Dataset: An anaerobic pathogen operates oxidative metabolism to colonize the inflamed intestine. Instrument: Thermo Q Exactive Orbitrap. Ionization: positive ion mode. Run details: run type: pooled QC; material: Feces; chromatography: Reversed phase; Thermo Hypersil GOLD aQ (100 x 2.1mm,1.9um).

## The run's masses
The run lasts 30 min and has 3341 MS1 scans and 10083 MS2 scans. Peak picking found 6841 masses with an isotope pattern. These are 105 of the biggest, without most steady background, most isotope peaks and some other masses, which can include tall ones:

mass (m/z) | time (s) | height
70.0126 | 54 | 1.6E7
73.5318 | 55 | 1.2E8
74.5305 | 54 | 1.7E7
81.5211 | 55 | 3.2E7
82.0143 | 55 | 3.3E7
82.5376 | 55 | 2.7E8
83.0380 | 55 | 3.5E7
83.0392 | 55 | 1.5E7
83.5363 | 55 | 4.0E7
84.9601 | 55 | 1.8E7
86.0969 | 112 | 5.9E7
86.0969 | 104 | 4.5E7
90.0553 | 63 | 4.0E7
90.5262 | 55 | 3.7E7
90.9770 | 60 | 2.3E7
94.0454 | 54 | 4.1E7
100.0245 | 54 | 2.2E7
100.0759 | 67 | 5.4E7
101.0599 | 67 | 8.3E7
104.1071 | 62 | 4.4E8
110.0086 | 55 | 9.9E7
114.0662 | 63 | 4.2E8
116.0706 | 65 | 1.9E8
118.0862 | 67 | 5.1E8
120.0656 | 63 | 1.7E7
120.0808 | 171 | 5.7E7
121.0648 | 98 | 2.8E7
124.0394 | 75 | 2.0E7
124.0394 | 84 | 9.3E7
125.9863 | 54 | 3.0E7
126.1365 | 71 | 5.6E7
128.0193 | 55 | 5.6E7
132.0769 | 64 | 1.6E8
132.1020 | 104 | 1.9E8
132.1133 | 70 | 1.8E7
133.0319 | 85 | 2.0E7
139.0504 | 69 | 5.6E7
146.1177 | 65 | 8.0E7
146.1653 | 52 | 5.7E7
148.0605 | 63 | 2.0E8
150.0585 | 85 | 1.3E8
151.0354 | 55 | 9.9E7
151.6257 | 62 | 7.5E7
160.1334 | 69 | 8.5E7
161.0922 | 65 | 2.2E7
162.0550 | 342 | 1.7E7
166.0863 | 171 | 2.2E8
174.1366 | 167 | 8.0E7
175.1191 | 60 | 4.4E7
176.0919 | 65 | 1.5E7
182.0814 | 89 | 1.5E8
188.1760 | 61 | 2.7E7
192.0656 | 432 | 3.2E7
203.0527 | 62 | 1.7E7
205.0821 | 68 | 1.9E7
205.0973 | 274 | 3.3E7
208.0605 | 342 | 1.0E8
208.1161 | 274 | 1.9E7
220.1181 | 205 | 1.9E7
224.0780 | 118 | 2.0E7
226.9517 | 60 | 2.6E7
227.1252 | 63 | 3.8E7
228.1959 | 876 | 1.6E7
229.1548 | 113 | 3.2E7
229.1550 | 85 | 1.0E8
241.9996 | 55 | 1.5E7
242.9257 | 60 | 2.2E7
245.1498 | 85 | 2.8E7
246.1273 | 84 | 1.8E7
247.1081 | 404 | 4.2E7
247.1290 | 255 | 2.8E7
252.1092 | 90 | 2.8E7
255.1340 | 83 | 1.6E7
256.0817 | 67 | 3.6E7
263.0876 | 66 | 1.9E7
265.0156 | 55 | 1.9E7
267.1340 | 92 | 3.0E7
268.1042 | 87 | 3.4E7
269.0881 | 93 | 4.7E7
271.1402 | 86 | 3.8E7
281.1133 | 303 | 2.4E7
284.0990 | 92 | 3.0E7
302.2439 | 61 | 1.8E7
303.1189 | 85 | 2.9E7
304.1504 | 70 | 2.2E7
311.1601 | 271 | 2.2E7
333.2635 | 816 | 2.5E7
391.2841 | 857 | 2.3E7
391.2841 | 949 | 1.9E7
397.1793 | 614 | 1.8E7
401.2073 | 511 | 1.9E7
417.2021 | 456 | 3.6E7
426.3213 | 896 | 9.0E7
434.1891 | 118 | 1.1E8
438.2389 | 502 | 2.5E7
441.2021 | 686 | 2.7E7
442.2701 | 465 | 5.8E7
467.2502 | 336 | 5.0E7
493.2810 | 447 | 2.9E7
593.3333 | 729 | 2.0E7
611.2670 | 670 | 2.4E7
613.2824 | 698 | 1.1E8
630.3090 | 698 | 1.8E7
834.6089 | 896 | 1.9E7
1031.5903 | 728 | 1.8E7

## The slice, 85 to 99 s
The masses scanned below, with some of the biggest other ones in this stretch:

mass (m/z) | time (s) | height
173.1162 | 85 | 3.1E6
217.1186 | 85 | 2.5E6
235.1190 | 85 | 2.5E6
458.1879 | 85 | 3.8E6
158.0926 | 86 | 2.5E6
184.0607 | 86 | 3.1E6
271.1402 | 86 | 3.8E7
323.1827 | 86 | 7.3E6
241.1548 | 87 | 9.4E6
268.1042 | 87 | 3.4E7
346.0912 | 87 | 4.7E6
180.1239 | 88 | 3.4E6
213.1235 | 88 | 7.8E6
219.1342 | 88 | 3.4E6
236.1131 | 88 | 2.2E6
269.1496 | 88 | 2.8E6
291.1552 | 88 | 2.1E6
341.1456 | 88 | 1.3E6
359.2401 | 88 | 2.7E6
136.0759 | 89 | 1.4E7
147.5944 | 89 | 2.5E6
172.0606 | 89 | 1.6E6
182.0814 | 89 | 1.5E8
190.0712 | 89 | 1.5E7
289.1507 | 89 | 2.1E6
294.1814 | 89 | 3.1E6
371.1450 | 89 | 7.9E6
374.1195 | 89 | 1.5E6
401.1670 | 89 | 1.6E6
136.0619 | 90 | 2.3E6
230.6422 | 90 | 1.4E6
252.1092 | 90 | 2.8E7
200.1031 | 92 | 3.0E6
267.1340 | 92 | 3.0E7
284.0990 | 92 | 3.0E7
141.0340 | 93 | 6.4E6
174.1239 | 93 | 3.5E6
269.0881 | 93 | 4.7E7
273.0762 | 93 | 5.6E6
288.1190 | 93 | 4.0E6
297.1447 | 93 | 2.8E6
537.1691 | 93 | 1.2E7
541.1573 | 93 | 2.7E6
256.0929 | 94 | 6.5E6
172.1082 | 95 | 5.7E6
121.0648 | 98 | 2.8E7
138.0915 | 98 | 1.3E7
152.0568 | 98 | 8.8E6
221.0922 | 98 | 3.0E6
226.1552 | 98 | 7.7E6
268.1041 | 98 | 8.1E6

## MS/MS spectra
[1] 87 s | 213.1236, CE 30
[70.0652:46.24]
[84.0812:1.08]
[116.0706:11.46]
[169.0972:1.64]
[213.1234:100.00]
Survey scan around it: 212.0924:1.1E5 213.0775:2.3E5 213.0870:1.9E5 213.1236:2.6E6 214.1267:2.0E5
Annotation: The ion is C10H17N2O3+. Class: Carboxylic acids and derivatives.
Annotated peaks: 70.0652: C4H8N+ | 116.0706: C5H10NO2+ (loss of C5H7NO) | 213.1234: C10H17N2O3+ (precursor)

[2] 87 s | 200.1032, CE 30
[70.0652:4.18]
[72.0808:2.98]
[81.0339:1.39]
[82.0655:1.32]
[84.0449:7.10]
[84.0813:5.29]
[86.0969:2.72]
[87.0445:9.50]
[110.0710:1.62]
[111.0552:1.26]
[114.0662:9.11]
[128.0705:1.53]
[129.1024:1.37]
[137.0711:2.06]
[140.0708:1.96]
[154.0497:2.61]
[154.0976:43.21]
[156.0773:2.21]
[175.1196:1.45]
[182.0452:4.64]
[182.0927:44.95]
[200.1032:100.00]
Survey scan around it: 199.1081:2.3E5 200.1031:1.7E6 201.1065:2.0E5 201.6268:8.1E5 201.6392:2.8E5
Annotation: The ion is C8H14N3O3+.
Annotated peaks: 70.0652: C4H8N+ | 72.0808: C4H10N+ | 84.0449: C4H6NO+ | 84.0813: C5H10N+ | 86.0969: C5H12N+ | 87.0445: C4H7O2+ | 114.0662: C4H8N3O+ (loss of C4H6O2) | 137.0711: C7H9N2O+ (loss of CH5NO2) | 140.0708: C7H10NO2+ (loss of CH4N2O) | 154.0497: C7H8NO3+ (loss of CH6N2) | 154.0976: C7H12N3O+ (loss of CH2O2) | 156.0773: C6H10N3O2+ (loss of C2H4O) | 182.0927: C8H12N3O2+ (loss of H2O) | 200.1032: C8H14N3O3+ (precursor)

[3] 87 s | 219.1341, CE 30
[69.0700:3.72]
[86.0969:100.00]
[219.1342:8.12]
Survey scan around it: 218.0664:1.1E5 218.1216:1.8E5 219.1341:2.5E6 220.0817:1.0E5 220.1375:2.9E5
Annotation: Likely formula C9H18N2O4 ([M+H]+, ion C9H19N2O4+). Class: Carboxylic acids and derivatives.
Structure candidates for C9H18N2O4 [M+H]+, most likely first: isoleucylserine, CCC(C)C(N)C(=O)NC(CO)C(=O)O, p=19% | something else, p=81%
Annotated peaks: 86.0969: C5H12N+ | 219.1342: C9H19N2O4+ (precursor)

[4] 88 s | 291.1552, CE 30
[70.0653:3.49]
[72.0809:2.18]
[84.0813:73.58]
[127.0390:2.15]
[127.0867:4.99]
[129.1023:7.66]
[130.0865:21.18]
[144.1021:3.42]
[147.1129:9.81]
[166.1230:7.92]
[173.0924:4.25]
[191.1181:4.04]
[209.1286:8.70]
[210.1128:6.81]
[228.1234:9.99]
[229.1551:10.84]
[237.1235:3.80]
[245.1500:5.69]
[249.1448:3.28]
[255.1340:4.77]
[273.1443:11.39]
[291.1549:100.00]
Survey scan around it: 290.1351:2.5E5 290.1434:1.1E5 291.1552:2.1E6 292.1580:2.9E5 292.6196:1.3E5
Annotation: Likely formula C12H22N2O6 ([M+H]+, ion C12H23N2O6+). Class: Carboxylic acids and derivatives.
Structure candidates for C12H22N2O6 [M+H]+, most likely first: CC(O)(CC(=O)O)CC(=O)NCCCCC(N)C(=O)O (in silico), p=16% | CC(O)(CC(=O)O)CC(=O)NC(CCCCN)C(=O)O, p=10% | something else, p=74%
Annotated peaks: 70.0653: C4H8N+ | 84.0813: C5H10N+ | 127.0867: C6H11N2O+ | 129.1023: C6H13N2O+ | 130.0865: C6H12NO2+ | 144.1021: C7H14NO2+ | 147.1129: C6H15N2O2+ | 166.1230: C10H16NO+ | 173.0924: C7H13N2O3+ | 191.1181: C11H15N2O+ | 209.1286: C11H17N2O2+ | 210.1128: C11H16NO3+ | 228.1234: C11H18NO4+ (loss of CH5NO2) | 229.1551: C11H21N2O3+ (loss of CH2O3) | 237.1235: C12H17N2O3+ (loss of 3 H2O) | 245.1500: C11H21N2O4+ (loss of CH2O2) | 249.1448: C10H21N2O5+ (loss of C2H2O) | 255.1340: C12H19N2O4+ (loss of 2 H2O) | 273.1443: C12H21N2O5+ (loss of H2O) | 291.1549: C12H23N2O6+ (precursor)

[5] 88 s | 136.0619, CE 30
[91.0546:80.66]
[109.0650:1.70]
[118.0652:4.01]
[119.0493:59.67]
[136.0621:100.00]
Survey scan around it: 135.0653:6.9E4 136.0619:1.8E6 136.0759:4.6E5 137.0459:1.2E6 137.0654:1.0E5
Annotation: The ion is C5H6N5+.

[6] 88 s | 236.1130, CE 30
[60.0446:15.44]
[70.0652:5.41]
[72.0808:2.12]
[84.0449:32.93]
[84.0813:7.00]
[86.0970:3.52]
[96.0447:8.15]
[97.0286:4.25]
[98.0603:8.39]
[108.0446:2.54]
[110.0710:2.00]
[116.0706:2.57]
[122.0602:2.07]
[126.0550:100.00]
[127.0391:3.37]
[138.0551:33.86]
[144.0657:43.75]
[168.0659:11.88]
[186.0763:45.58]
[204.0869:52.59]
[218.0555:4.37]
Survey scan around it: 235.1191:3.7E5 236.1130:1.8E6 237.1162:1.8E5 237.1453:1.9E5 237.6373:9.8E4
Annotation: Likely Methyl 2-acetamido-2-deoxy-glucopyranoside, COC1OC(CO)C(O)C(O)C1NC(C)=O or a close isomer (C9H17NO6, [M+H]+). Class: Organooxygen compounds.
Structure candidates for C9H17NO6 [M+H]+, most likely first: Methyl 2-acetamido-2-deoxy-glucopyranoside, COC1OC(CO)C(O)C(O)C1NC(C)=O, p=30% | COC1OC(CO)C(O)C(NC(C)=O)C1O, p=4% | COC1OC(C(O)CO)C(O)C1NC(C)=O, p=3% | something else, p=63%
Annotated peaks: 60.0446: C2H6NO+ | 70.0652: C4H8N+ | 84.0449: C4H6NO+ | 84.0813: C5H10N+ | 96.0447: C5H6NO+ | 97.0286: C5H5O2+ | 98.0603: C5H8NO+ | 126.0550: C6H8NO2+ | 138.0551: C7H8NO2+ | 144.0657: C6H10NO3+ (loss of C3H8O3) | 168.0659: C8H10NO3+ | 186.0763: C8H12NO4+ | 204.0869: C8H14NO5+ (loss of CH4O)

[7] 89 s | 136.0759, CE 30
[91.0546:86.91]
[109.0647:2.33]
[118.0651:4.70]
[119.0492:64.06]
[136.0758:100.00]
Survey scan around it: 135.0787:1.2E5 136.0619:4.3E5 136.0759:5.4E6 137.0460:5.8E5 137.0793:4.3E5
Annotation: The ion is C8H10NO+. May be an in-source fragment.
Annotated peaks: 91.0546: C7H7+ (loss of CH3NO) | 118.0651: C8H8N+ (loss of H2O) | 119.0492: C8H7O+ (loss of NH3) | 136.0758: C8H10NO+ (precursor)

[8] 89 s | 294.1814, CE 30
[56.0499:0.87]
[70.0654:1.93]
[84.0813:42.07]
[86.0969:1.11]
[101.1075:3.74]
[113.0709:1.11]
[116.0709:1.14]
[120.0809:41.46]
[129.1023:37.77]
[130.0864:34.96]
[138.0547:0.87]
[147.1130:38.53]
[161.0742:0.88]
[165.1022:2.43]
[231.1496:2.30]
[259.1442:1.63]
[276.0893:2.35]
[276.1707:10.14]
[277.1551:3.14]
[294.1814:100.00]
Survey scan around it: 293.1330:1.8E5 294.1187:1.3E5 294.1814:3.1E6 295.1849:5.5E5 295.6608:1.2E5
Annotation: Likely phenylalanyllysine, NCCCCC(NC(=O)C(N)Cc1ccccc1)C(=O)O or a close isomer (C15H23N3O3, [M+H]+). Class: Carboxylic acids and derivatives.
Annotated peaks: 70.0654: C4H8N+ | 84.0813: C5H10N+ | 101.1075: C5H13N2+ | 120.0809: C8H10N+ | 129.1023: C6H13N2O+ | 130.0864: C6H12NO2+ | 147.1130: C6H15N2O2+ | 165.1022: C9H13N2O+ | 231.1496: C14H19N2O+ (loss of CH5NO2) | 276.1707: C15H22N3O2+ (loss of H2O) | 277.1551: C15H21N2O3+ (loss of NH3) | 294.1814: C15H24N3O3+ (precursor)

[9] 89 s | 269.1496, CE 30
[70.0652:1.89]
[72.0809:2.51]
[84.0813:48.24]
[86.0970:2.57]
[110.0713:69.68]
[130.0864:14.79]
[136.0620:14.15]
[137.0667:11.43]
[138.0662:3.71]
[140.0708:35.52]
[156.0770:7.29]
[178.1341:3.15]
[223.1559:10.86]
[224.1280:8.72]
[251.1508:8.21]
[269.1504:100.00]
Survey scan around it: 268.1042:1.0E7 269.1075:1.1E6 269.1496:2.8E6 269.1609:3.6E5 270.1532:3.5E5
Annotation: Tentative composition C13H21N2O4+. This scan alone may not settle the call.

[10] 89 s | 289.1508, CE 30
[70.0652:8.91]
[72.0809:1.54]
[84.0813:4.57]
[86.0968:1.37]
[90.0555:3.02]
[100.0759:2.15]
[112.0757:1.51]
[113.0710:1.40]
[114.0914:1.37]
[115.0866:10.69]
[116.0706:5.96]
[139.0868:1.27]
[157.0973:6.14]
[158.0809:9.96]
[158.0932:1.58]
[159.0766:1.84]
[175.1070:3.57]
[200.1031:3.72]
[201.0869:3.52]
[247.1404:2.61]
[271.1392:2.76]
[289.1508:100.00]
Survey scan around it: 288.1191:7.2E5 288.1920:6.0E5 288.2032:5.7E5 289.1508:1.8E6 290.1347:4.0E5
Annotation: Likely formula C11H20N4O5 ([M+H]+, ion C11H21N4O5+). Class: Carboxylic acids and derivatives.
Annotated peaks: 70.0652: C4H8N+ | 72.0809: C4H10N+ | 84.0813: C5H10N+ | 86.0968: C5H12N+ | 90.0555: C3H8NO2+ | 100.0759: C5H10NO+ | 112.0757: C6H10NO+ | 113.0710: C5H9N2O+ | 114.0914: C6H12NO+ | 115.0866: C5H11N2O+ | 116.0706: C5H10NO2+ | 139.0868: C7H11N2O+ | 157.0973: C7H13N2O2+ | 158.0809: C7H12NO3+ | 158.0932: C6H12N3O2+ | 159.0766: C6H11N2O3+ | 175.1070: C7H15N2O3+ | 200.1031: C8H14N3O3+ (loss of C3H7NO2) | 201.0869: C8H13N2O4+ (loss of C3H8N2O) | 247.1404: C9H19N4O4+ (loss of C2H2O) | 289.1508: C11H21N4O5+ (precursor)

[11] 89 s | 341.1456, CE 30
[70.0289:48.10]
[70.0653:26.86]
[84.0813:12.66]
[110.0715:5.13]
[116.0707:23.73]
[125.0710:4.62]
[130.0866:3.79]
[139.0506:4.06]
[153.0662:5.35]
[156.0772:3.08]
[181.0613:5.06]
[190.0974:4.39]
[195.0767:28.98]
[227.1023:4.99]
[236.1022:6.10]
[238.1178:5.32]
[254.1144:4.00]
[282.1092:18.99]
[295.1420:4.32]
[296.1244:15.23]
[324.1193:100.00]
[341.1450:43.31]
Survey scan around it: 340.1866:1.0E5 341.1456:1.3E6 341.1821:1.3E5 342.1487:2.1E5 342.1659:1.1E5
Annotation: The ion is C14H21N4O6+.
Annotated peaks: 70.0289: C3H4NO+ | 70.0653: C4H8N+ | 84.0813: C5H10N+ | 110.0715: C5H8N3+ | 116.0707: C5H10NO2+ | 125.0710: C6H9N2O+ | 139.0506: C6H7N2O2+ | 153.0662: C7H9N2O2+ | 181.0613: C8H9N2O3+ | 190.0974: C10H12N3O+ | 195.0767: C9H11N2O3+ | 227.1023: C10H15N2O4+ | 236.1022: C11H14N3O3+ | 282.1092: C12H16N3O5+ (loss of C2H5NO) | 296.1244: C13H18N3O5+ (loss of CH3NO) | 324.1193: C14H18N3O6+ (loss of NH3) | 341.1450: C14H21N4O6+ (precursor)

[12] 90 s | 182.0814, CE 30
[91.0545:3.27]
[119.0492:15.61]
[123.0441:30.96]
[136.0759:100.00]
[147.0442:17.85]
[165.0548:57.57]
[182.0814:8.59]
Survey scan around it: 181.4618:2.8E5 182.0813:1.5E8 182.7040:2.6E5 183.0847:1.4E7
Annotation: C9H11NO3, seen as [M+H]+. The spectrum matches Tyrosine, NC(Cc1ccc(O)cc1)C(=O)O (MSI level 2). (Organic acids and derivatives > Carboxylic acids and derivatives).
Annotated peaks: 91.0545: C7H7+ (loss of C2H5NO3) | 119.0492: C8H7O+ (loss of CH5NO2) | 123.0441: C7H7O2+ (loss of C2H5NO) | 136.0759: C8H10NO+ (loss of CH2O2) | 147.0442: C9H7O2+ (loss of H2O + NH3) | 165.0548: C9H9O3+ (loss of NH3) | 182.0814: C9H12NO3+ (precursor)

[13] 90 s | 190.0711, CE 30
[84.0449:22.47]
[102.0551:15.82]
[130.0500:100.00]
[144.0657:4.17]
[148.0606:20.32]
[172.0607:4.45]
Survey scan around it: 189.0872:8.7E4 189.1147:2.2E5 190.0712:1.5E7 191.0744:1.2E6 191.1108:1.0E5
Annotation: C7H11NO5, seen as [M+H]+. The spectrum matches N-acetyl-dl-glutamic acid, CC(O)=NC(CCC(=O)O)C(=O)O (MSI level 2). Belongs to Carboxylic acids and derivatives.
Annotated peaks: 84.0449: C4H6NO+ | 102.0551: C4H8NO2+ (loss of C3H4O3) | 130.0500: C5H8NO3+ (piece *CC(N=C(C)O)C(=O)O) | 144.0657: C6H10NO3+ (loss of CH2O2) | 148.0606: C5H10NO4+ (loss of C2H2O) | 172.0607: C7H10NO4+ (loss of H2O)

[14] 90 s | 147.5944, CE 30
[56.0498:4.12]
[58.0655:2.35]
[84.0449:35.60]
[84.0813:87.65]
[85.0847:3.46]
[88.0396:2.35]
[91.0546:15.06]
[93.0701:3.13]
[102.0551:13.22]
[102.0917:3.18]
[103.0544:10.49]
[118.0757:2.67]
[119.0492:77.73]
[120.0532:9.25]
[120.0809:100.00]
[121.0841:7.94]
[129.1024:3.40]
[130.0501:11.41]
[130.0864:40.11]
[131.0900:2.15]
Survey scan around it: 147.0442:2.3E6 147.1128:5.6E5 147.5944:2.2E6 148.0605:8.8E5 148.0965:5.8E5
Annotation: Formula: undetermined. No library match. The spectrum may be mixed.

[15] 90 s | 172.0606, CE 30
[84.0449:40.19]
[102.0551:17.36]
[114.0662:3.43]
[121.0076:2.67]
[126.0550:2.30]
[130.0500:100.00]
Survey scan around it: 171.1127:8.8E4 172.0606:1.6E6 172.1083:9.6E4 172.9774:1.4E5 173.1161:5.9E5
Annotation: Comes out with scan 13, and together they fit one molecule, C7H11NO5, as [M+H]+ there and [M+H-H2O]+ here. [M+H-H2O]+ of C7H11NO5; best candidate, uncertain: N-acetyl-dl-glutamic acid, CC(=O)NC(CCC(=O)O)C(=O)O. Class: Carboxylic acids and derivatives.
Structure candidates for C7H11NO5 [M+H-H2O]+, most likely first: N-acetyl-dl-glutamic acid, CC(=O)NC(CCC(=O)O)C(=O)O, p=65% | something else, p=35%
Annotated peaks: 84.0449: C4H6NO+ (loss of C3H4O3) | 102.0551: C4H8NO2+ (loss of C3H2O2) | 130.0500: C5H8NO3+ (loss of C2H2O)

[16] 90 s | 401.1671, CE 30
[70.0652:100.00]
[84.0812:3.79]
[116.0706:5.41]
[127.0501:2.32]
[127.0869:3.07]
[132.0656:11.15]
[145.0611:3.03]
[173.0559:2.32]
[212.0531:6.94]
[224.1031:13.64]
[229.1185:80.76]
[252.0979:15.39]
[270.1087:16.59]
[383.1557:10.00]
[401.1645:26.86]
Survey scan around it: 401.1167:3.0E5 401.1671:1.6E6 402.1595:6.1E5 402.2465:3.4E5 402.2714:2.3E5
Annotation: Likely formula C16H24N4O8 ([M+H]+, ion C16H25N4O8+). Class: Polypeptides.
Structure candidates for C16H24N4O8 [M+H]+, most likely first: NC(CC(=O)O)C(=O)NCC(=O)N1CCCC1C(=O)N1CC(O)CC1C(=O)O (in silico), p=18% | NCC(=O)NC(CC(=O)O)C(=O)N1CCCC1C(=O)N1CC(O)CC1C(=O)O (in silico), p=6% | something else, p=76%
Annotated peaks: 70.0652: C4H8N+ | 116.0706: C5H10NO2+ | 132.0656: C5H10NO3+ | 224.1031: C10H14N3O3+ | 229.1185: C10H17N2O4+ | 252.0979: C11H14N3O4+ | 270.1087: C11H16N3O5+ | 383.1557: C16H23N4O7+ (loss of H2O) | 401.1645: C16H25N4O8+ (precursor)

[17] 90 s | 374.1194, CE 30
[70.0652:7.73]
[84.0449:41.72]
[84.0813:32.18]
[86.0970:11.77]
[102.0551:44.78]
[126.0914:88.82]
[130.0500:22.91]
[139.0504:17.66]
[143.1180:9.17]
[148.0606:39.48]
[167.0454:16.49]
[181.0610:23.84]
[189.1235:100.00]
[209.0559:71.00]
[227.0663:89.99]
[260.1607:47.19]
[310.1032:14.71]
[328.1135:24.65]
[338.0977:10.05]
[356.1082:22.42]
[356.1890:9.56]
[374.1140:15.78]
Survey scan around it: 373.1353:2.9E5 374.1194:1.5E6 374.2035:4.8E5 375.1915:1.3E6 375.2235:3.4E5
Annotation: Likely formula C14H19N3O9 ([M+H]+, ion C14H20N3O9+).
Structure candidates for C14H21N3O10 [M+H-H2O]+, most likely first: Glu-Asp-Glu, NC(CCC(=O)O)C(=O)NC(CC(=O)O)C(=O)NC(CCC(=O)O)C(=O)O, p=13% | something else, p=87%
Annotated peaks: 70.0652: C4H8N+ | 84.0449: C4H6NO+ | 84.0813: C5H10N+ | 86.0970: C5H12N+ | 102.0551: C4H8NO2+ | 126.0914: C7H12NO+ | 130.0500: C5H8NO3+ | 139.0504: C6H7N2O2+ | 143.1180: C7H15N2O+ | 148.0606: C5H10NO4+ | 167.0454: C7H7N2O3+ | 181.0610: C8H9N2O3+ | 189.1235: C8H17N2O3+ | 209.0559: C9H9N2O4+ | 227.0663: C9H11N2O5+ | 310.1032: C13H16N3O6+ (loss of CH2O2 + H2O) | 328.1135: C13H18N3O7+ (loss of CH2O2) | 338.0977: C14H16N3O7+ (loss of 2 H2O) | 356.1082: C14H18N3O8+ (loss of H2O)

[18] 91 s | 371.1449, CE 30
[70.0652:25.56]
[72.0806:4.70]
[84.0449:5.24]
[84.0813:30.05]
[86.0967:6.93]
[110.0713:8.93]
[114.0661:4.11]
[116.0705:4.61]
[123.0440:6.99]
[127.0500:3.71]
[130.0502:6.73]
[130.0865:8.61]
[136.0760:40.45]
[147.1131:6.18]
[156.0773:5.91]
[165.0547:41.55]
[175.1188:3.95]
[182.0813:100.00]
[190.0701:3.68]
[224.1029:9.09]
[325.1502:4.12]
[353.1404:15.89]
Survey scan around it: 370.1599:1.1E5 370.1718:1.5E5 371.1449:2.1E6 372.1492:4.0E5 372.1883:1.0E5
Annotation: By mass alone: 156.0773 C6H10N3O2+, 147.1131 C6H15N2O2+, 136.0760 C8H10NO+, 130.0865 C6H12NO2+, 130.0502 C5H8NO3+, 123.0440 C7H7O2+, 110.0713 C5H8N3+, 86.0967 C5H12N+, 84.0813 C5H10N+, 84.0449 C4H6NO+, 70.0652 C4H8N+. Formula: undetermined. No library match.

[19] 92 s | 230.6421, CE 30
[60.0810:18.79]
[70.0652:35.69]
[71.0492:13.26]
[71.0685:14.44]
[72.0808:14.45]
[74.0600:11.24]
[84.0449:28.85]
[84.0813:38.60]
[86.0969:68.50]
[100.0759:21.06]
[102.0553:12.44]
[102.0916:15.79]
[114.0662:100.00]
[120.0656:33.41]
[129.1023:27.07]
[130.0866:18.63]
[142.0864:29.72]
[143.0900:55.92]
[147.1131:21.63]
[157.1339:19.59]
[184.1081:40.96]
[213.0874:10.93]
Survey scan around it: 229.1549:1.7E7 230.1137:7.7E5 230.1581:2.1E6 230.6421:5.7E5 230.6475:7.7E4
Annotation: Formula: undetermined. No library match. The spectrum may be mixed.

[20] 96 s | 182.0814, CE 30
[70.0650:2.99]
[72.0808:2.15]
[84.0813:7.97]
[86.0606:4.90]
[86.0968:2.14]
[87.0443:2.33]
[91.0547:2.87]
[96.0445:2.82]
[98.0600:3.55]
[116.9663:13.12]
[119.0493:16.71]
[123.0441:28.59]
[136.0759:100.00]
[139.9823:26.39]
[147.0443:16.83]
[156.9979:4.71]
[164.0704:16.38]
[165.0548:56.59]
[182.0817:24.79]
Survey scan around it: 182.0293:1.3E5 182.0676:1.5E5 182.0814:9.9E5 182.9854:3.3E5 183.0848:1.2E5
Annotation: Level 3: C9H11NO3 | [M+H]+ | Tyrosine or isomer | c1cc(O)ccc1CC(N)C(=O)O. Belongs to Organic acids and derivatives / Carboxylic acids and derivatives.
Annotated peaks: 91.0547: C7H7+ (loss of C2H5NO3) | 119.0493: C8H7O+ (loss of CH5NO2) | 123.0441: C7H7O2+ (loss of C2H5NO) | 136.0759: C8H10NO+ (loss of CH2O2) | 147.0443: C9H7O2+ (loss of H2O + NH3) | 165.0548: C9H9O3+ (loss of NH3) | 182.0817: C9H12NO3+ (precursor)

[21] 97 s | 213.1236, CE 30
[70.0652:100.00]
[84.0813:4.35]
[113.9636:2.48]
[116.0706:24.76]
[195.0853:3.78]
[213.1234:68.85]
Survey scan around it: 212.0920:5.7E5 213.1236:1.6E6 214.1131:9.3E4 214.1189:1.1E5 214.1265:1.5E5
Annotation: The ion is C10H17N2O3+. Class: Carboxylic acids and derivatives.
Annotated peaks: 70.0652: C4H8N+ | 84.0813: C5H10N+ | 116.0706: C5H10NO2+ (loss of C5H7NO) | 213.1234: C10H17N2O3+ (precursor)

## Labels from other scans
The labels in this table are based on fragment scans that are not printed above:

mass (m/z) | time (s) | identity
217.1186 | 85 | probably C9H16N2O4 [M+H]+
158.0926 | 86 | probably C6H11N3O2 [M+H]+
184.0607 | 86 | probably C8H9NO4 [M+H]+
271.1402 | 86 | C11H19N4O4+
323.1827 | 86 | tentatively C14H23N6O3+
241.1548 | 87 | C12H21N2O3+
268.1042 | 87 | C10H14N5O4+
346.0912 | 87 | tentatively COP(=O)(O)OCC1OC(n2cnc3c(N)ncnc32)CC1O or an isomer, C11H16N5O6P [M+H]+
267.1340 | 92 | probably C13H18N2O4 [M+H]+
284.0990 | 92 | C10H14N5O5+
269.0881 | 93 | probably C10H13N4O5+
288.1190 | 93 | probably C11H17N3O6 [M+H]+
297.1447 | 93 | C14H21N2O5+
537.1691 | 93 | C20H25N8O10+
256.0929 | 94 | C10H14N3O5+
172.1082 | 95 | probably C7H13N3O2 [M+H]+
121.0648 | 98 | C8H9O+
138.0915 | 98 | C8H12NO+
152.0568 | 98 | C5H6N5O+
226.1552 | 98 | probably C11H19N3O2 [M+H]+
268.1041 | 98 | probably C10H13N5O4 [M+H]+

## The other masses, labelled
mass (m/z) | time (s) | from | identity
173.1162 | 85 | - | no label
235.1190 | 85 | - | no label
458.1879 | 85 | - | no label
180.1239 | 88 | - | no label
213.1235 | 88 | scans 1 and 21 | C10H17N2O3+
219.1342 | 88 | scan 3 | probably C9H18N2O4 [M+H]+
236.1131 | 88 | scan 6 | likely Methyl 2-acetamido-2-deoxy-glucopyranoside or an isomer, C9H17NO6 [M+H]+
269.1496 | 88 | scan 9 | tentatively C13H21N2O4+
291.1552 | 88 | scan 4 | probably C12H22N2O6 [M+H]+
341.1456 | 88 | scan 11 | C14H21N4O6+
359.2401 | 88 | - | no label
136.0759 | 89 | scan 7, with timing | C8H10NO+, probably an in-source fragment of the molecule that gives 182.0814 (putatively Tyrosine)
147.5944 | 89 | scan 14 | no label
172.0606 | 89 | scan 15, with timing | probably [M+H-H2O]+ of the molecule that gives 190.0712 (putatively N-acetyl-dl-glutamic acid)
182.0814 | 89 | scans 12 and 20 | putatively Tyrosine, C9H11NO3 [M+H]+
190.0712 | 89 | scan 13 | putatively N-acetyl-dl-glutamic acid, C7H11NO5 [M+H]+
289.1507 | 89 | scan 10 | probably C11H20N4O5 [M+H]+
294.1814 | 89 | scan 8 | likely phenylalanyllysine or an isomer, C15H23N3O3 [M+H]+
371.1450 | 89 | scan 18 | no label
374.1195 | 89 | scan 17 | probably C14H19N3O9 [M+H]+
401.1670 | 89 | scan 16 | probably C16H24N4O8 [M+H]+
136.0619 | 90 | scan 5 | probably C5H6N5+
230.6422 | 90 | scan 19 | no label
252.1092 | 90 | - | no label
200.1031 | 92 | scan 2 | C8H14N3O3+
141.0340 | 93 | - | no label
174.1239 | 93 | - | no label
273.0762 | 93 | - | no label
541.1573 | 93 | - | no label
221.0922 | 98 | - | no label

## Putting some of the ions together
- At 89 s, 2 masses probably come from one molecule, putatively Tyrosine (C9H11NO3): 182.0814 [M+H]+ and 136.0759 fragment.
- At 89 s, 2 masses probably come from one molecule, putatively N-acetyl-dl-glutamic acid (C7H11NO5): 190.0712 [M+H]+ and 172.0606 [M+H-H2O]+.